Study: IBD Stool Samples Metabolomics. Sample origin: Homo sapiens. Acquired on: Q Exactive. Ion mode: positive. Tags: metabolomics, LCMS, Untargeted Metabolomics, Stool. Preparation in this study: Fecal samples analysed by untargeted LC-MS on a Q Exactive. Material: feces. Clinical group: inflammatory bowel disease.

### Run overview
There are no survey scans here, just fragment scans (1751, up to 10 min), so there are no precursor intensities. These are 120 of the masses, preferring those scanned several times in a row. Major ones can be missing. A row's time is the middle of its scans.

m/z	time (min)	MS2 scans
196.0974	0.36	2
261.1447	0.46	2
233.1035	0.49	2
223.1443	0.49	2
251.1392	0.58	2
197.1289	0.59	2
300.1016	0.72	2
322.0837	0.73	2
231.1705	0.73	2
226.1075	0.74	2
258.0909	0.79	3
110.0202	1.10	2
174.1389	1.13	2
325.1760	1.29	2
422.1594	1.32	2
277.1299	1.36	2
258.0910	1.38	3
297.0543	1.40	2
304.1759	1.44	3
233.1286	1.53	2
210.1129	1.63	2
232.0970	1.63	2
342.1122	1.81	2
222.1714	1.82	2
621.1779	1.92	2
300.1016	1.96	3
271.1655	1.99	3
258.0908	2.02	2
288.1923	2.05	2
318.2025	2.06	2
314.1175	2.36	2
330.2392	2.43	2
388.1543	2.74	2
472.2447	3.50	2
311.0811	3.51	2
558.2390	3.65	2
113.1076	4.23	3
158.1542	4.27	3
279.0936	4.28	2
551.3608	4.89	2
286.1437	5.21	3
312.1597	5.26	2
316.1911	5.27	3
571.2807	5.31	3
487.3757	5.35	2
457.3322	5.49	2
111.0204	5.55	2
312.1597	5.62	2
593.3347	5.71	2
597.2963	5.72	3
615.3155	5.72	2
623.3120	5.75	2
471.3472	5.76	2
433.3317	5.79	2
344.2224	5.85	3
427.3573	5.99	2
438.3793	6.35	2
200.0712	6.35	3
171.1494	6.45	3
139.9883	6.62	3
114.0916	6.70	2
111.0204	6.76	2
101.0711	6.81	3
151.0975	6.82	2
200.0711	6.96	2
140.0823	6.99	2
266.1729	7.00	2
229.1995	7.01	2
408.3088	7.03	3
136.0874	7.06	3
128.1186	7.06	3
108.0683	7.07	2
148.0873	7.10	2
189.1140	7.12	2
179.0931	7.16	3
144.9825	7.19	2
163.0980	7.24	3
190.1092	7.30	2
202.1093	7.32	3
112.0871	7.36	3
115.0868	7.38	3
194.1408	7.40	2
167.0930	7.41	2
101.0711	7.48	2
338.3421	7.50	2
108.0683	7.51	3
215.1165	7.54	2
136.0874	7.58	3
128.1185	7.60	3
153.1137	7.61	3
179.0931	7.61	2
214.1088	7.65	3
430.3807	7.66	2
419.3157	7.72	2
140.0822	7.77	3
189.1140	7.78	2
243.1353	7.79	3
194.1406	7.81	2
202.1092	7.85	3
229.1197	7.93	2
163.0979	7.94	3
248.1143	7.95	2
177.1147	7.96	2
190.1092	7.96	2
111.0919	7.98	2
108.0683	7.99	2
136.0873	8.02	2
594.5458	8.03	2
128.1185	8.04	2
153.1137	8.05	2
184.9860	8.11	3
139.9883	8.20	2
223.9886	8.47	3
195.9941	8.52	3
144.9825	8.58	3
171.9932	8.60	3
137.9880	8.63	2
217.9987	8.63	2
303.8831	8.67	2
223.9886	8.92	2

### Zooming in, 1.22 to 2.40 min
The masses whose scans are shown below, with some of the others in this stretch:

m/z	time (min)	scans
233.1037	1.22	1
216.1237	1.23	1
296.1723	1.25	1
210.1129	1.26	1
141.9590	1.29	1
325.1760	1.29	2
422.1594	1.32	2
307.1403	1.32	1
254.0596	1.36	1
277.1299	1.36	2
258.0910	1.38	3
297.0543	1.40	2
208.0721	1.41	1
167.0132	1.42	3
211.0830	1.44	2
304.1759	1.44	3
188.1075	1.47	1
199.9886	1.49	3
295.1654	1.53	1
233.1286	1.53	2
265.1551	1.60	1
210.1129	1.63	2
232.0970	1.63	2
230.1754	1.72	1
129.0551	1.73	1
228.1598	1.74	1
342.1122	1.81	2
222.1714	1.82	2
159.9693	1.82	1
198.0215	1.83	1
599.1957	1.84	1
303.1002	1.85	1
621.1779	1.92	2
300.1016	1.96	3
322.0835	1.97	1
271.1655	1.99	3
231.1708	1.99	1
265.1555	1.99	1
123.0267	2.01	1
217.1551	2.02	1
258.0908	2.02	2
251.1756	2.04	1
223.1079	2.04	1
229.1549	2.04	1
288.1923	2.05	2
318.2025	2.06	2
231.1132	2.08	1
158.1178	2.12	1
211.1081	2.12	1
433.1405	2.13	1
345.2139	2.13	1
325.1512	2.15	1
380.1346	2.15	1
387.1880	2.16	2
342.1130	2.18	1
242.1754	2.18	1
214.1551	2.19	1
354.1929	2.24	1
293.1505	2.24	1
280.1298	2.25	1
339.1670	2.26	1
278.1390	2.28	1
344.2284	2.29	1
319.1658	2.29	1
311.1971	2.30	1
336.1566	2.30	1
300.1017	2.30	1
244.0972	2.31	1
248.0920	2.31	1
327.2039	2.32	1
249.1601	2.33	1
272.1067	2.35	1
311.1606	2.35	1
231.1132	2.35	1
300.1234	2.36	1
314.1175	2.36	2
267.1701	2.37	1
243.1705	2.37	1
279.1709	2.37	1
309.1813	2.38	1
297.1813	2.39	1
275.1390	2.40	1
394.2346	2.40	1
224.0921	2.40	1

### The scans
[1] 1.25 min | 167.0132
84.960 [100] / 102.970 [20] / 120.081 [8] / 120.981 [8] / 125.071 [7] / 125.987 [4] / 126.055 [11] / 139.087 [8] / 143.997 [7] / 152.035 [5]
Probably not a sample metabolite as such: calcium adduct ion, CaC5H7N2O2+.

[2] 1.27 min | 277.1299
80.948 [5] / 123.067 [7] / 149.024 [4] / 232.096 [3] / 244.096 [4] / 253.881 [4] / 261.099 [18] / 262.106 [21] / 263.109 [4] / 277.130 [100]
Tentatively 4-Desmethyltrimethoprim, COc1cc(Cc2cnc(N)nc2N)cc(OC)c1O or a related isomer (C13H16N4O3, [M+H]+).
Annotated peaks: m/z 123.067 C5H7N4+; m/z 149.024 C8H5O3+; m/z 244.096 C12H12N4O2+•; m/z 261.099 C12H13N4O3+ (loss of CH4); m/z 262.106 C12H14N4O3+•; m/z 277.130 C13H17N4O3+ (precursor)
Chance of each structure for C13H16N4O3 [M+H]+: 4-Desmethyltrimethoprim, COc1cc(Cc2cnc(N)nc2N)cc(OC)c1O (7%); 3-Desmethyltrimethoprim, COc1cc(Cc2cnc(N)nc2N)cc(O)c1OC (7%); other (86%)

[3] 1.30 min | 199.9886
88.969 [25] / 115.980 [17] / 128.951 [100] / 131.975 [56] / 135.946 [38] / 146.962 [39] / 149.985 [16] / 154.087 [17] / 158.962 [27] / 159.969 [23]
Reads as inorganic or metal-containing ion.

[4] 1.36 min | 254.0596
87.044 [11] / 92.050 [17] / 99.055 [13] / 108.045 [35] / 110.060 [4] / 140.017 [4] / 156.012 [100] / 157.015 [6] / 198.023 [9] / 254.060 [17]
Likely formula C10H11N3O3S ([M+H]+, ion C10H12N3O3S+). Class: Benzene and substituted derivatives.
Annotated peaks: m/z 87.044 C4H7O2+; m/z 92.050 C6H6N+; m/z 99.055 C4H7N2O+; m/z 108.045 C6H6NO+; m/z 110.060 C6H8NO+; m/z 140.017 C6H6NOS+; m/z 156.012 C6H6NO2S+ (loss of C4H6N2O); m/z 198.023 C8H8NO3S+ (loss of C2H4N2); m/z 254.060 C10H12N3O3S+ (precursor)

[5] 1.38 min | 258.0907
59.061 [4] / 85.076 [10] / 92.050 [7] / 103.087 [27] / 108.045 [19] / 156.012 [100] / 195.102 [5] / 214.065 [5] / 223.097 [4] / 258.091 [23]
Likely formula C10H15N3O3S ([M+H]+, ion C10H16N3O3S+).
Annotated peaks: m/z 59.061 C2H7N2+; m/z 85.076 C4H9N2+; m/z 92.050 C6H6N+; m/z 103.087 C4H11N2O+; m/z 108.045 C6H6NO+; m/z 156.012 C6H6NO2S+; m/z 214.065 C8H12N3O2S+ (loss of C2H4O); m/z 258.091 C10H16N3O3S+ (precursor)

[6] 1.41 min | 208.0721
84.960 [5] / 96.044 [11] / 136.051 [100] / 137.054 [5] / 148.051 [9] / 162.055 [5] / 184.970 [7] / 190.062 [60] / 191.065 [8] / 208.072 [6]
Likely formula C9H9N3O3 ([M+H]+, ion C9H10N3O3+).
Annotated peaks: m/z 96.044 C5H6NO+; m/z 136.051 C6H6N3O+ (loss of C3H4O2); m/z 148.051 C7H6N3O+ (loss of C2H4O2); m/z 190.062 C9H8N3O2+ (loss of H2O); m/z 208.072 C9H10N3O3+ (precursor)
Chance of each structure for C9H9N3O3 [M+H]+: triazolopropionic acid, O=C(O)CCn1nc2ccccn2c1=O (45%); other (55%)

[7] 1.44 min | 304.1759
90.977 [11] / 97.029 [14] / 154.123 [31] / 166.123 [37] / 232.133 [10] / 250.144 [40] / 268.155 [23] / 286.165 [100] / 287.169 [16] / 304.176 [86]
Likely formula C14H25NO6 ([M+H]+, ion C14H26NO6+).
Annotated peaks: m/z 97.029 C5H5O2+; m/z 154.123 C9H16NO+; m/z 166.123 C10H16NO+; m/z 232.133 C14H18NO2+; m/z 250.144 C14H20NO3+ (loss of 3 H2O); m/z 268.155 C14H22NO4+ (loss of 2 H2O); m/z 286.165 C14H24NO5+ (loss of H2O); m/z 304.176 C14H26NO6+ (precursor)
Chance of each structure for C14H25NO6 [M+H]+: O=C(O)CC1(CNCC2(O)OCC(O)C2O)CCCCC1 (in silico) (14%); CC(C)CC1CC(=O)N(CC2(O)OCC(O)C(O)C2O)C1 (3%); other (83%)

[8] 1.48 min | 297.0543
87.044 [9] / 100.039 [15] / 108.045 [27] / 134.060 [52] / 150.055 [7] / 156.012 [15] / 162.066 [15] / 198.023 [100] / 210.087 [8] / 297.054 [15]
Likely formula C12H12N2O5S ([M+H]+, ion C12H13N2O5S+). Class: Benzene and substituted derivatives.
Annotated peaks: m/z 87.044 C4H7O2+; m/z 100.039 C4H6NO2+; m/z 108.045 C6H6NO+; m/z 134.060 C8H8NO+; m/z 150.055 C8H8NO2+; m/z 156.012 C6H6NO2S+; m/z 198.023 C8H8NO3S+ (loss of C4H5NO2); m/z 297.054 C12H13N2O5S+ (precursor)

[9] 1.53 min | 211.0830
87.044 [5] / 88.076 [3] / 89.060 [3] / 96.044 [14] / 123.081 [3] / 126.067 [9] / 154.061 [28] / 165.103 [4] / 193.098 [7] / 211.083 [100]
Tentatively 1,3,7-trimethyluric acid, Cn1c(=O)c2c(nc(O)n2C)n(C)c1=O (C8H10N4O3, [M+H]+).
Annotated peaks: m/z 87.044 C4H7O2+; m/z 89.060 C4H9O2+; m/z 96.044 C5H6NO+; m/z 126.067 C5H8N3O+ (loss of C3H3NO2); m/z 154.061 C6H8N3O2+ (loss of C2H3NO); m/z 211.083 C8H11N4O3+ (precursor)
Chance of each structure for C8H10N4O3 [M+H]+: 1,3,7-trimethyluric acid, Cn1c(=O)c2c(nc(O)n2C)n(C)c1=O (58%); 1,3,9-trimethyluric acid, Cn1c(=O)c2[nH]c(=O)n(C)c2n(C)c1=O (18%); 1,7,9-trimethyl-3H-purine-2,6,8-trione, Cn1c(=O)[nH]c2c(c1=O)n(C)c(=O)n2C (5%); other (19%)

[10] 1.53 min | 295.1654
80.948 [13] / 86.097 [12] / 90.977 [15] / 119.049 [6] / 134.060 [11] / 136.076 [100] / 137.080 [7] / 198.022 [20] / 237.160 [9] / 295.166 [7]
C15H22N2O4, [M+H]+: H-Tyr-Ile-OH or an isomer (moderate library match). c1cc(O)ccc1CC(N)C(=O)NC(C(=O)O)C(C)CC The spectrum does not separate it from H-Tyr-Leu-OH (CC(C)CC(NC(=O)C(N)Cc1ccc(O)cc1)C(=O)O).
Annotated peaks: m/z 86.097 C5H12N+; m/z 119.049 C8H7O+; m/z 136.076 C8H10NO+; m/z 295.166 C15H23N2O4+ (precursor)

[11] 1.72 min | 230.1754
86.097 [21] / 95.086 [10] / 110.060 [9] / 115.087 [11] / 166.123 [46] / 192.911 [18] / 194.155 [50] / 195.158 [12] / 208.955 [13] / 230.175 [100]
Likely formula C12H23NO3 ([M+H]+, ion C12H24NO3+).
Annotated peaks: m/z 86.097 C5H12N+; m/z 95.086 C7H11+; m/z 110.060 C6H8NO+; m/z 166.123 C10H16NO+; m/z 194.155 C12H20NO+ (loss of 2 H2O); m/z 230.175 C12H24NO3+ (precursor)
Chance of each structure for C12H23NO3 [M+H]+: O=C(O)CC1(CNCCCO)CCCCC1 (in silico) (11%); other (89%)

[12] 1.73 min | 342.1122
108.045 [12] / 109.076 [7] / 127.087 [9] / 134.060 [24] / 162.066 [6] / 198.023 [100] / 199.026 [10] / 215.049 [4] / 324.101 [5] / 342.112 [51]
Likely formula C14H19N3O5S ([M+H]+, ion C14H20N3O5S+).
Annotated peaks: m/z 108.045 C6H6NO+; m/z 109.076 C6H9N2+; m/z 127.087 C6H11N2O+; m/z 134.060 C8H8NO+; m/z 162.066 C8H8N3O+; m/z 198.023 C8H8NO3S+; m/z 215.049 C8H11N2O3S+; m/z 324.101 C14H18N3O4S+ (loss of H2O); m/z 342.112 C14H20N3O5S+ (precursor)

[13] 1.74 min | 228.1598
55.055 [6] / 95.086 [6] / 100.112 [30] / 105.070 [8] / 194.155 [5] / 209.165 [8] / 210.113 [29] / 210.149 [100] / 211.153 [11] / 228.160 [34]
Best ion formula, uncertain: C12H22NO3+. This spectrum alone may not be enough to confirm it.
Annotated peaks: m/z 55.055 C4H7+; m/z 95.086 C7H11+; m/z 100.112 C6H14N+; m/z 105.070 C8H9+; m/z 210.149 C12H20NO2+ (loss of H2O); m/z 228.160 C12H22NO3+ (precursor)

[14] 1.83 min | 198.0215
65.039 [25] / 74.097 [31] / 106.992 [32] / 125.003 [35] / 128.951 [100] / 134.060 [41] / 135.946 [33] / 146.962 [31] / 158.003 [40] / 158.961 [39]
By mass alone: 65.039 C5H5+. No confident formula. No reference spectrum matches.

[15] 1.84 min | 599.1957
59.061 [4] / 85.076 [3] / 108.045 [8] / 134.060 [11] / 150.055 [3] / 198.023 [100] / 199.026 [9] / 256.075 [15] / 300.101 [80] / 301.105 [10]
Best ion formula, uncertain: C24H35N6O8S2+.
Annotated peaks: m/z 59.061 C2H7N2+; m/z 108.045 C6H6NO+; m/z 134.060 C8H8NO+; m/z 198.023 C8H8NO3S+; m/z 256.075 C10H14N3O3S+; m/z 300.101 C12H18N3O4S+

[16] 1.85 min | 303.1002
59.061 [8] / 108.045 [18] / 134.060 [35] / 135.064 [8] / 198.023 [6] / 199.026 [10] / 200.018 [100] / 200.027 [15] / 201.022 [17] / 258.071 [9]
By mass alone: 108.045 C6H6NO+, 59.061 C2H7N2+. No confident formula. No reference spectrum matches.

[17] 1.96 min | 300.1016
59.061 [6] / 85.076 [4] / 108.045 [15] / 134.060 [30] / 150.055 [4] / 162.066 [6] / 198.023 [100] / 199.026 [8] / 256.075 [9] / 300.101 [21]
Likely formula C12H17N3O4S ([M+H]+, ion C12H18N3O4S+).
Annotated peaks: m/z 59.061 C2H7N2+; m/z 108.045 C6H6NO+; m/z 134.060 C8H8NO+; m/z 150.055 C8H8NO2+; m/z 162.066 C8H8N3O+; m/z 198.023 C8H8NO3S+; m/z 256.075 C10H14N3O3S+ (loss of C2H4O); m/z 300.101 C12H18N3O4S+ (precursor)

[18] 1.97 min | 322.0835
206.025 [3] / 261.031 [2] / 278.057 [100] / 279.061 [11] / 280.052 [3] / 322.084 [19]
Appears at about the same time as scan 17, and together they fit one molecule, C12H17N3O4S, as [M+H]+ there and [M+Na]+ here. That would make the ion C12H17N3NaO4S+.
Annotated peaks: m/z 278.057 C10H13N3NaO3S+ (loss of C2H4O); m/z 322.084 C12H17N3NaO4S+ (precursor)
Chance of each structure for C12H17N3O4S [M+Na]+: Imipenem, CC(O)C1C(=O)N2C(C(=O)O)=C(SCCNC=N)CC12 (11%); other (89%)

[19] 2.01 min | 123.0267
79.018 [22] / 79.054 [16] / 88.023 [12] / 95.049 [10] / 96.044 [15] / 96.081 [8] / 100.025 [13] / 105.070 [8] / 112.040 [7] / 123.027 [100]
No confident formula. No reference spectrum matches.

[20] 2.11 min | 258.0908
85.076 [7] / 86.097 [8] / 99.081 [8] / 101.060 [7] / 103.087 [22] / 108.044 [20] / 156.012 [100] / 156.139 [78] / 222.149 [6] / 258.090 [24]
Likely formula C10H15N3O3S ([M+H]+, ion C10H16N3O3S+). A better scan would help confirm this.
Annotated peaks: m/z 85.076 C4H9N2+; m/z 86.097 C5H12N+; m/z 99.081 C6H11O+; m/z 101.060 C5H9O2+; m/z 103.087 C4H11N2O+; m/z 108.044 C6H6NO+; m/z 156.012 C6H6NO2S+; m/z 258.090 C10H16N3O3S+ (precursor)

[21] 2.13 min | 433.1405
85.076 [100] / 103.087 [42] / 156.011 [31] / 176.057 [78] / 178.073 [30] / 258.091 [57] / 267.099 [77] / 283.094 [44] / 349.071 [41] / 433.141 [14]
By mass alone: 103.087 C4H11N2O+, 85.076 C4H9N2+. No confident formula. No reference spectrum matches.

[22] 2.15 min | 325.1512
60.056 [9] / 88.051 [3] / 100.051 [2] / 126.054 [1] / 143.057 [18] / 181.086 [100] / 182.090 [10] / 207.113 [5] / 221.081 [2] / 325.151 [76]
Likely formula C14H20N4O5 ([M+H]+, ion C14H21N4O5+).
Annotated peaks: m/z 143.057 C4H7N4O2+; m/z 181.086 C10H13O3+; m/z 207.113 C11H15N2O2+; m/z 325.151 C14H21N4O5+ (precursor)

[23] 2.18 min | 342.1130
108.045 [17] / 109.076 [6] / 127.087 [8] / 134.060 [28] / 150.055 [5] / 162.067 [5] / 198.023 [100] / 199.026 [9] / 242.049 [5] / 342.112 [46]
Likely formula C14H19N3O5S ([M+H]+, ion C14H20N3O5S+).
Annotated peaks: m/z 108.045 C6H6NO+; m/z 109.076 C6H9N2+; m/z 127.087 C6H11N2O+; m/z 134.060 C8H8NO+; m/z 150.055 C8H8NO2+; m/z 162.067 C8H8N3O+; m/z 198.023 C8H8NO3S+; m/z 242.049 C10H12NO4S+; m/z 342.112 C14H20N3O5S+ (precursor)

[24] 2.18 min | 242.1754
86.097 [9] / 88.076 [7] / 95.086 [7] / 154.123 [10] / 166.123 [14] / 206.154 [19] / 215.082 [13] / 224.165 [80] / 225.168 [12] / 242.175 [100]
Likely formula C13H23NO3 ([M+H]+, ion C13H24NO3+).
Annotated peaks: m/z 86.097 C5H12N+; m/z 88.076 C4H10NO+; m/z 95.086 C7H11+; m/z 154.123 C9H16NO+ (loss of C4H8O2); m/z 166.123 C10H16NO+ (loss of C3H8O2); m/z 206.154 C13H20NO+ (loss of 2 H2O); m/z 224.165 C13H22NO2+ (loss of H2O); m/z 242.175 C13H24NO3+ (precursor)

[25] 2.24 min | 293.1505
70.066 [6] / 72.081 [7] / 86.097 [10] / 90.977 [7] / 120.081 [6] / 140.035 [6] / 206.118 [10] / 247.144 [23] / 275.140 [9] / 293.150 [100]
Composition C15H21N2O4+; not identified further.
Annotated peaks: m/z 70.066 C4H8N+; m/z 72.081 C4H10N+; m/z 86.097 C5H12N+; m/z 120.081 C8H10N+; m/z 140.035 C6H6NO3+; m/z 206.118 C12H16NO2+ (loss of C3H5NO2); m/z 247.144 C14H19N2O2+ (loss of CH2O2); m/z 275.140 C15H19N2O3+ (loss of H2O); m/z 293.150 C15H21N2O4+ (precursor)

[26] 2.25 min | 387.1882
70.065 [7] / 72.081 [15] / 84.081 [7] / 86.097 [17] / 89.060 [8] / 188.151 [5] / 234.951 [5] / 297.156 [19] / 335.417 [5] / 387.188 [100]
Best ion formula, uncertain: C16H27N4O7+. A better scan would help confirm this.
Annotated peaks: m/z 70.065 C4H8N+; m/z 72.081 C4H10N+; m/z 84.081 C5H10N+; m/z 86.097 C5H12N+; m/z 89.060 C4H9O2+; m/z 297.156 C13H21N4O4+ (loss of C3H6O3); m/z 387.188 C16H27N4O7+ (precursor)

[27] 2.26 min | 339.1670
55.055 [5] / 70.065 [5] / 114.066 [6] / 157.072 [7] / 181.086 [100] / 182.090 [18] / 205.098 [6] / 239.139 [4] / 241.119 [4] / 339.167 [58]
Best ion formula, uncertain: C15H23N4O5+.
Annotated peaks: m/z 55.055 C4H7+; m/z 70.065 C4H8N+; m/z 114.066 C4H8N3O+; m/z 157.072 C5H9N4O2+; m/z 181.086 C10H13O3+; m/z 205.098 C11H13N2O2+; m/z 239.139 C12H19N2O3+; m/z 339.167 C15H23N4O5+ (precursor)

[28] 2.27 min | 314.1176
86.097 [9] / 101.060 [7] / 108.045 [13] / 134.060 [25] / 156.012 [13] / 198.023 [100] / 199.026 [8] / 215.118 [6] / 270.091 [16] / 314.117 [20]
Ranked ion formulas (unconfirmed): C13H20N3O4S+ 0.56. The first would be C13H19N3O4S as [M+H]+. Under C13H20N3O4S+: assigned ions: 270.091 C11H16N3O3S+, 215.118 C13H15N2O+, 198.023 C8H8NO3S+, 156.012 C6H6NO2S+, 134.060 C8H8NO+, 108.045 C6H6NO+, 101.060 C5H9O2+, 86.097 C5H12N+. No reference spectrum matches.

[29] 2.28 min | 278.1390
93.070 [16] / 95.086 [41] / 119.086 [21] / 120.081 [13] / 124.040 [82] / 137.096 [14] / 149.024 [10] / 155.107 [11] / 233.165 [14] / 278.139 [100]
Composition C15H20NO4+; not identified further.
Annotated peaks: m/z 93.070 C7H9+; m/z 95.086 C7H11+; m/z 119.086 C9H11+; m/z 120.081 C8H10N+; m/z 124.040 C6H6NO2+; m/z 137.096 C9H13O+; m/z 149.024 C8H5O3+; m/z 155.107 C9H15O2+; m/z 278.139 C15H20NO4+ (precursor)

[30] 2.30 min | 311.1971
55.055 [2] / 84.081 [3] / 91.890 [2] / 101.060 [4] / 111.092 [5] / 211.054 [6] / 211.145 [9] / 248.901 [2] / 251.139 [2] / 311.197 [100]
Best ion formula, uncertain: C16H27N2O4+.
Annotated peaks: m/z 55.055 C4H7+; m/z 84.081 C5H10N+; m/z 101.060 C5H9O2+; m/z 111.092 C6H11N2+; m/z 211.145 C11H19N2O2+; m/z 251.139 C13H19N2O3+ (loss of C3H8O); m/z 311.197 C16H27N2O4+ (precursor)

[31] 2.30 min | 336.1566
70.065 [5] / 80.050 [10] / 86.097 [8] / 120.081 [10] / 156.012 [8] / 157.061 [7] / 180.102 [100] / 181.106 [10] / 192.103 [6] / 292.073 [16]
By mass alone: 157.061 C6H9N2O3+, 120.081 C8H10N+, 86.097 C5H12N+, 80.050 C5H6N+, 70.065 C4H8N+. No confident formula. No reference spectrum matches.

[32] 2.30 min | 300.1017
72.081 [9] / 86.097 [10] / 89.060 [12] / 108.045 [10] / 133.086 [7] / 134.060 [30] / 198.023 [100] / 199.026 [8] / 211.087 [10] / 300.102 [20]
Likely formula C12H17N3O4S ([M+H]+, ion C12H18N3O4S+).
Annotated peaks: m/z 72.081 C4H10N+; m/z 86.097 C5H12N+; m/z 89.060 C4H9O2+; m/z 108.045 C6H6NO+; m/z 133.086 C6H13O3+; m/z 134.060 C8H8NO+; m/z 198.023 C8H8NO3S+; m/z 300.102 C12H18N3O4S+ (precursor)

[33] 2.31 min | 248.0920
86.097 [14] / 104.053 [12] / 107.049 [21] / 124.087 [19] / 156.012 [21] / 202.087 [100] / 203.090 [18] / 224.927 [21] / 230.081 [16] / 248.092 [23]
Best ion formula, uncertain: C13H14NO4+.
Annotated peaks: m/z 107.049 C7H7O+; m/z 202.087 C12H12NO2+ (loss of CH2O2); m/z 230.081 C13H12NO3+ (loss of H2O); m/z 248.092 C13H14NO4+ (precursor)

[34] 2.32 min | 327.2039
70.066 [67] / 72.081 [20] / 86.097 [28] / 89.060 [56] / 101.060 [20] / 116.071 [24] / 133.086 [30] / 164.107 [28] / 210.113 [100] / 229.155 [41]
By mass alone: 164.107 C10H14NO+, 133.086 C6H13O3+, 116.071 C5H10NO2+, 101.060 C5H9O2+, 89.060 C4H9O2+, 86.097 C5H12N+, 72.081 C4H10N+, 70.066 C4H8N+. No confident formula. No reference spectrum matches.

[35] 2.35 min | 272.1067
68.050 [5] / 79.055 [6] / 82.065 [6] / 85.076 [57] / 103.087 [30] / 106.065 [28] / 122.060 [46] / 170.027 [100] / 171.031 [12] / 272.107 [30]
Likely formula C11H17N3O3S ([M+H]+, ion C11H18N3O3S+).
Annotated peaks: m/z 68.050 C4H6N+; m/z 79.055 C6H7+; m/z 82.065 C5H8N+; m/z 85.076 C4H9N2+; m/z 103.087 C4H11N2O+; m/z 106.065 C7H8N+; m/z 122.060 C7H8NO+; m/z 170.027 C7H8NO2S+; m/z 272.107 C11H18N3O3S+ (precursor)

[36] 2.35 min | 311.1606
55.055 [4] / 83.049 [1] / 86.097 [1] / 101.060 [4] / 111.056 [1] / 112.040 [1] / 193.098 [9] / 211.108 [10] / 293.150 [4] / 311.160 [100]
Best ion formula, uncertain: C15H23N2O5+.
Annotated peaks: m/z 55.055 C4H7+; m/z 83.049 C5H7O+; m/z 86.097 C5H12N+; m/z 101.060 C5H9O2+; m/z 111.056 C5H7N2O+; m/z 112.040 C5H6NO2+; m/z 193.098 C10H13N2O2+; m/z 211.108 C10H15N2O3+; m/z 293.150 C15H21N2O4+ (loss of H2O); m/z 311.160 C15H23N2O5+ (precursor)
Chance of each structure for C15H22N2O5 [M+H]+: 5-[[3-(4-carboxybutoxy)-2-pyridinyl]amino]pentanoic acid, O=C(O)CCCCNc1ncccc1OCCCCC(=O)O (31%); O=C(O)CCCCN(CCCCC(=O)O)c1ncccc1O (in silico) (3%); other (66%)

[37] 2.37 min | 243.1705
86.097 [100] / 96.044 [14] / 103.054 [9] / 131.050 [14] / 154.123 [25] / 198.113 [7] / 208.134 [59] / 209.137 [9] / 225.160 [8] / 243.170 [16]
Composition C12H23N2O3+; not identified further.
Annotated peaks: m/z 86.097 C5H12N+; m/z 96.044 C5H6NO+; m/z 103.054 C8H7+; m/z 131.050 C9H7O+; m/z 154.123 C9H16NO+ (loss of C3H7NO2); m/z 198.113 C10H16NO3+ (loss of C2H7N); m/z 208.134 C12H18NO2+ (loss of H2O + NH3); m/z 225.160 C12H21N2O2+ (loss of H2O); m/z 243.170 C12H23N2O3+ (precursor)

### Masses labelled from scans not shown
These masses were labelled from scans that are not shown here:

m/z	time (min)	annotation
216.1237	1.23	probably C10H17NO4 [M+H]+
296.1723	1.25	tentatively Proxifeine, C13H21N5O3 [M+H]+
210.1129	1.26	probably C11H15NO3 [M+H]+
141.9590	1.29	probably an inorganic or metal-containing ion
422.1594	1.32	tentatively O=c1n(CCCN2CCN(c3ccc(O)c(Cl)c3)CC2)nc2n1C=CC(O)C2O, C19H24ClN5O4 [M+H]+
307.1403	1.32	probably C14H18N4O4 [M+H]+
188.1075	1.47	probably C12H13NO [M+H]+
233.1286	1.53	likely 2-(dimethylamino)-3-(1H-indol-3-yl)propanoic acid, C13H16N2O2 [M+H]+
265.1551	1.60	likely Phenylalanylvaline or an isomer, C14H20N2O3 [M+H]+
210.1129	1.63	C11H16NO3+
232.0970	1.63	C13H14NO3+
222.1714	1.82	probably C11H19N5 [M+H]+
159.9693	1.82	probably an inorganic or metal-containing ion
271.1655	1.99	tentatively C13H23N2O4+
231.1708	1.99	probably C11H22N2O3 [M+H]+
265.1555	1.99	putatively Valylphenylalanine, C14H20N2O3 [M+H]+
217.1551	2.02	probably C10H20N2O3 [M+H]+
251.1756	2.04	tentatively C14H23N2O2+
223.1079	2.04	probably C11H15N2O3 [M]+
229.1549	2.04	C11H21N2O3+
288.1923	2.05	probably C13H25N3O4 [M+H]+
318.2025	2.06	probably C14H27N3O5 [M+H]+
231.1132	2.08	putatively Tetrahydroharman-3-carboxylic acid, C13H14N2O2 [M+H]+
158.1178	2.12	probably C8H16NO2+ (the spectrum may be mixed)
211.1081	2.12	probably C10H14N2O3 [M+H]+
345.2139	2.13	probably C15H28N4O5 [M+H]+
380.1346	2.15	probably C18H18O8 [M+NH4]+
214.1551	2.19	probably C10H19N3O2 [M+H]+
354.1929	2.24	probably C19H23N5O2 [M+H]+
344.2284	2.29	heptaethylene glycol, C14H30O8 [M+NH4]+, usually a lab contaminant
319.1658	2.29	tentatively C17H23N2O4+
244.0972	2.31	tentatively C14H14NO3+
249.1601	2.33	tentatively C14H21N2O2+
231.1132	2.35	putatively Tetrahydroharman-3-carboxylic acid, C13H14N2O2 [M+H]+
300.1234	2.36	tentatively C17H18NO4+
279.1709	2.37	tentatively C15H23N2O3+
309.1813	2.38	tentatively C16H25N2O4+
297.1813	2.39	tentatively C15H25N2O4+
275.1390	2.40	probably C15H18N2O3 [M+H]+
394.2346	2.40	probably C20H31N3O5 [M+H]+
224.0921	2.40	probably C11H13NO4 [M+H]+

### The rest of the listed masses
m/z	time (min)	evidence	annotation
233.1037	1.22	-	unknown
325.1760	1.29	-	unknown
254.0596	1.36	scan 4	probably C10H11N3O3S [M+H]+
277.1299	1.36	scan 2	tentatively 4-Desmethyltrimethoprim or an isomer, C13H16N4O3 [M+H]+
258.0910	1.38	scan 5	probably C10H15N3O3S [M+H]+
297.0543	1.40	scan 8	probably C12H12N2O5S [M+H]+
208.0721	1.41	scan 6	probably C9H9N3O3 [M+H]+
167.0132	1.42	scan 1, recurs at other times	probably a calcium adduct ion (perhaps background, or a peak's tail)
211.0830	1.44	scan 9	tentatively 1,3,7-trimethyluric acid, C8H10N4O3 [M+H]+
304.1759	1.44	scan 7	probably C14H25NO6 [M+H]+
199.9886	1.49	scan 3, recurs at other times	probably an inorganic or metal-containing ion (perhaps background, or a peak's tail)
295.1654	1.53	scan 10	tentatively H-Tyr-Ile-OH or an isomer, C15H22N2O4 [M+H]+
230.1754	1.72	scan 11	probably C12H23NO3 [M+H]+
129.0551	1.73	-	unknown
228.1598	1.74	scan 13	tentatively C12H22NO3+
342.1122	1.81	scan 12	probably C14H19N3O5S [M+H]+
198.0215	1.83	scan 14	unknown
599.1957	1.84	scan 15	tentatively C24H35N6O8S2+
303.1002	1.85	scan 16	unknown
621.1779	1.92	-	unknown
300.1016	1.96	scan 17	probably C12H17N3O4S [M+H]+
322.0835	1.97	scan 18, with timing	probably [M+Na]+ of the molecule that gives 300.1016 (C12H17N3O4S)
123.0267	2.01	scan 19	unknown
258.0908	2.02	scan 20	probably C10H15N3O3S [M+H]+
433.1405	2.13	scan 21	unknown
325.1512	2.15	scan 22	probably C14H20N4O5 [M+H]+
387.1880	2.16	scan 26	tentatively C16H27N4O7+
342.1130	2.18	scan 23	probably C14H19N3O5S [M+H]+
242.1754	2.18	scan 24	probably C13H23NO3 [M+H]+
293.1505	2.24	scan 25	C15H21N2O4+
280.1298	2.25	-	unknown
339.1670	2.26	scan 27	tentatively C15H23N4O5+
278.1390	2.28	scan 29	C15H20NO4+
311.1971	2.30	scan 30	tentatively C16H27N2O4+
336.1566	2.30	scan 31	unknown
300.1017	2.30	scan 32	probably C12H17N3O4S [M+H]+
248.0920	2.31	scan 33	tentatively C13H14NO4+
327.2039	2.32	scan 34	unknown
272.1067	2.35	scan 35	probably C11H17N3O3S [M+H]+
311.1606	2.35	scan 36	tentatively C15H23N2O5+
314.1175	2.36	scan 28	unknown
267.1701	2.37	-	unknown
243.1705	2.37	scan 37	C12H23N2O3+

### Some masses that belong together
- At 1.96 min, 2 masses probably come from one molecule, C12H17N3O4S: 300.1016 [M+H]+ and 322.0835 [M+Na]+.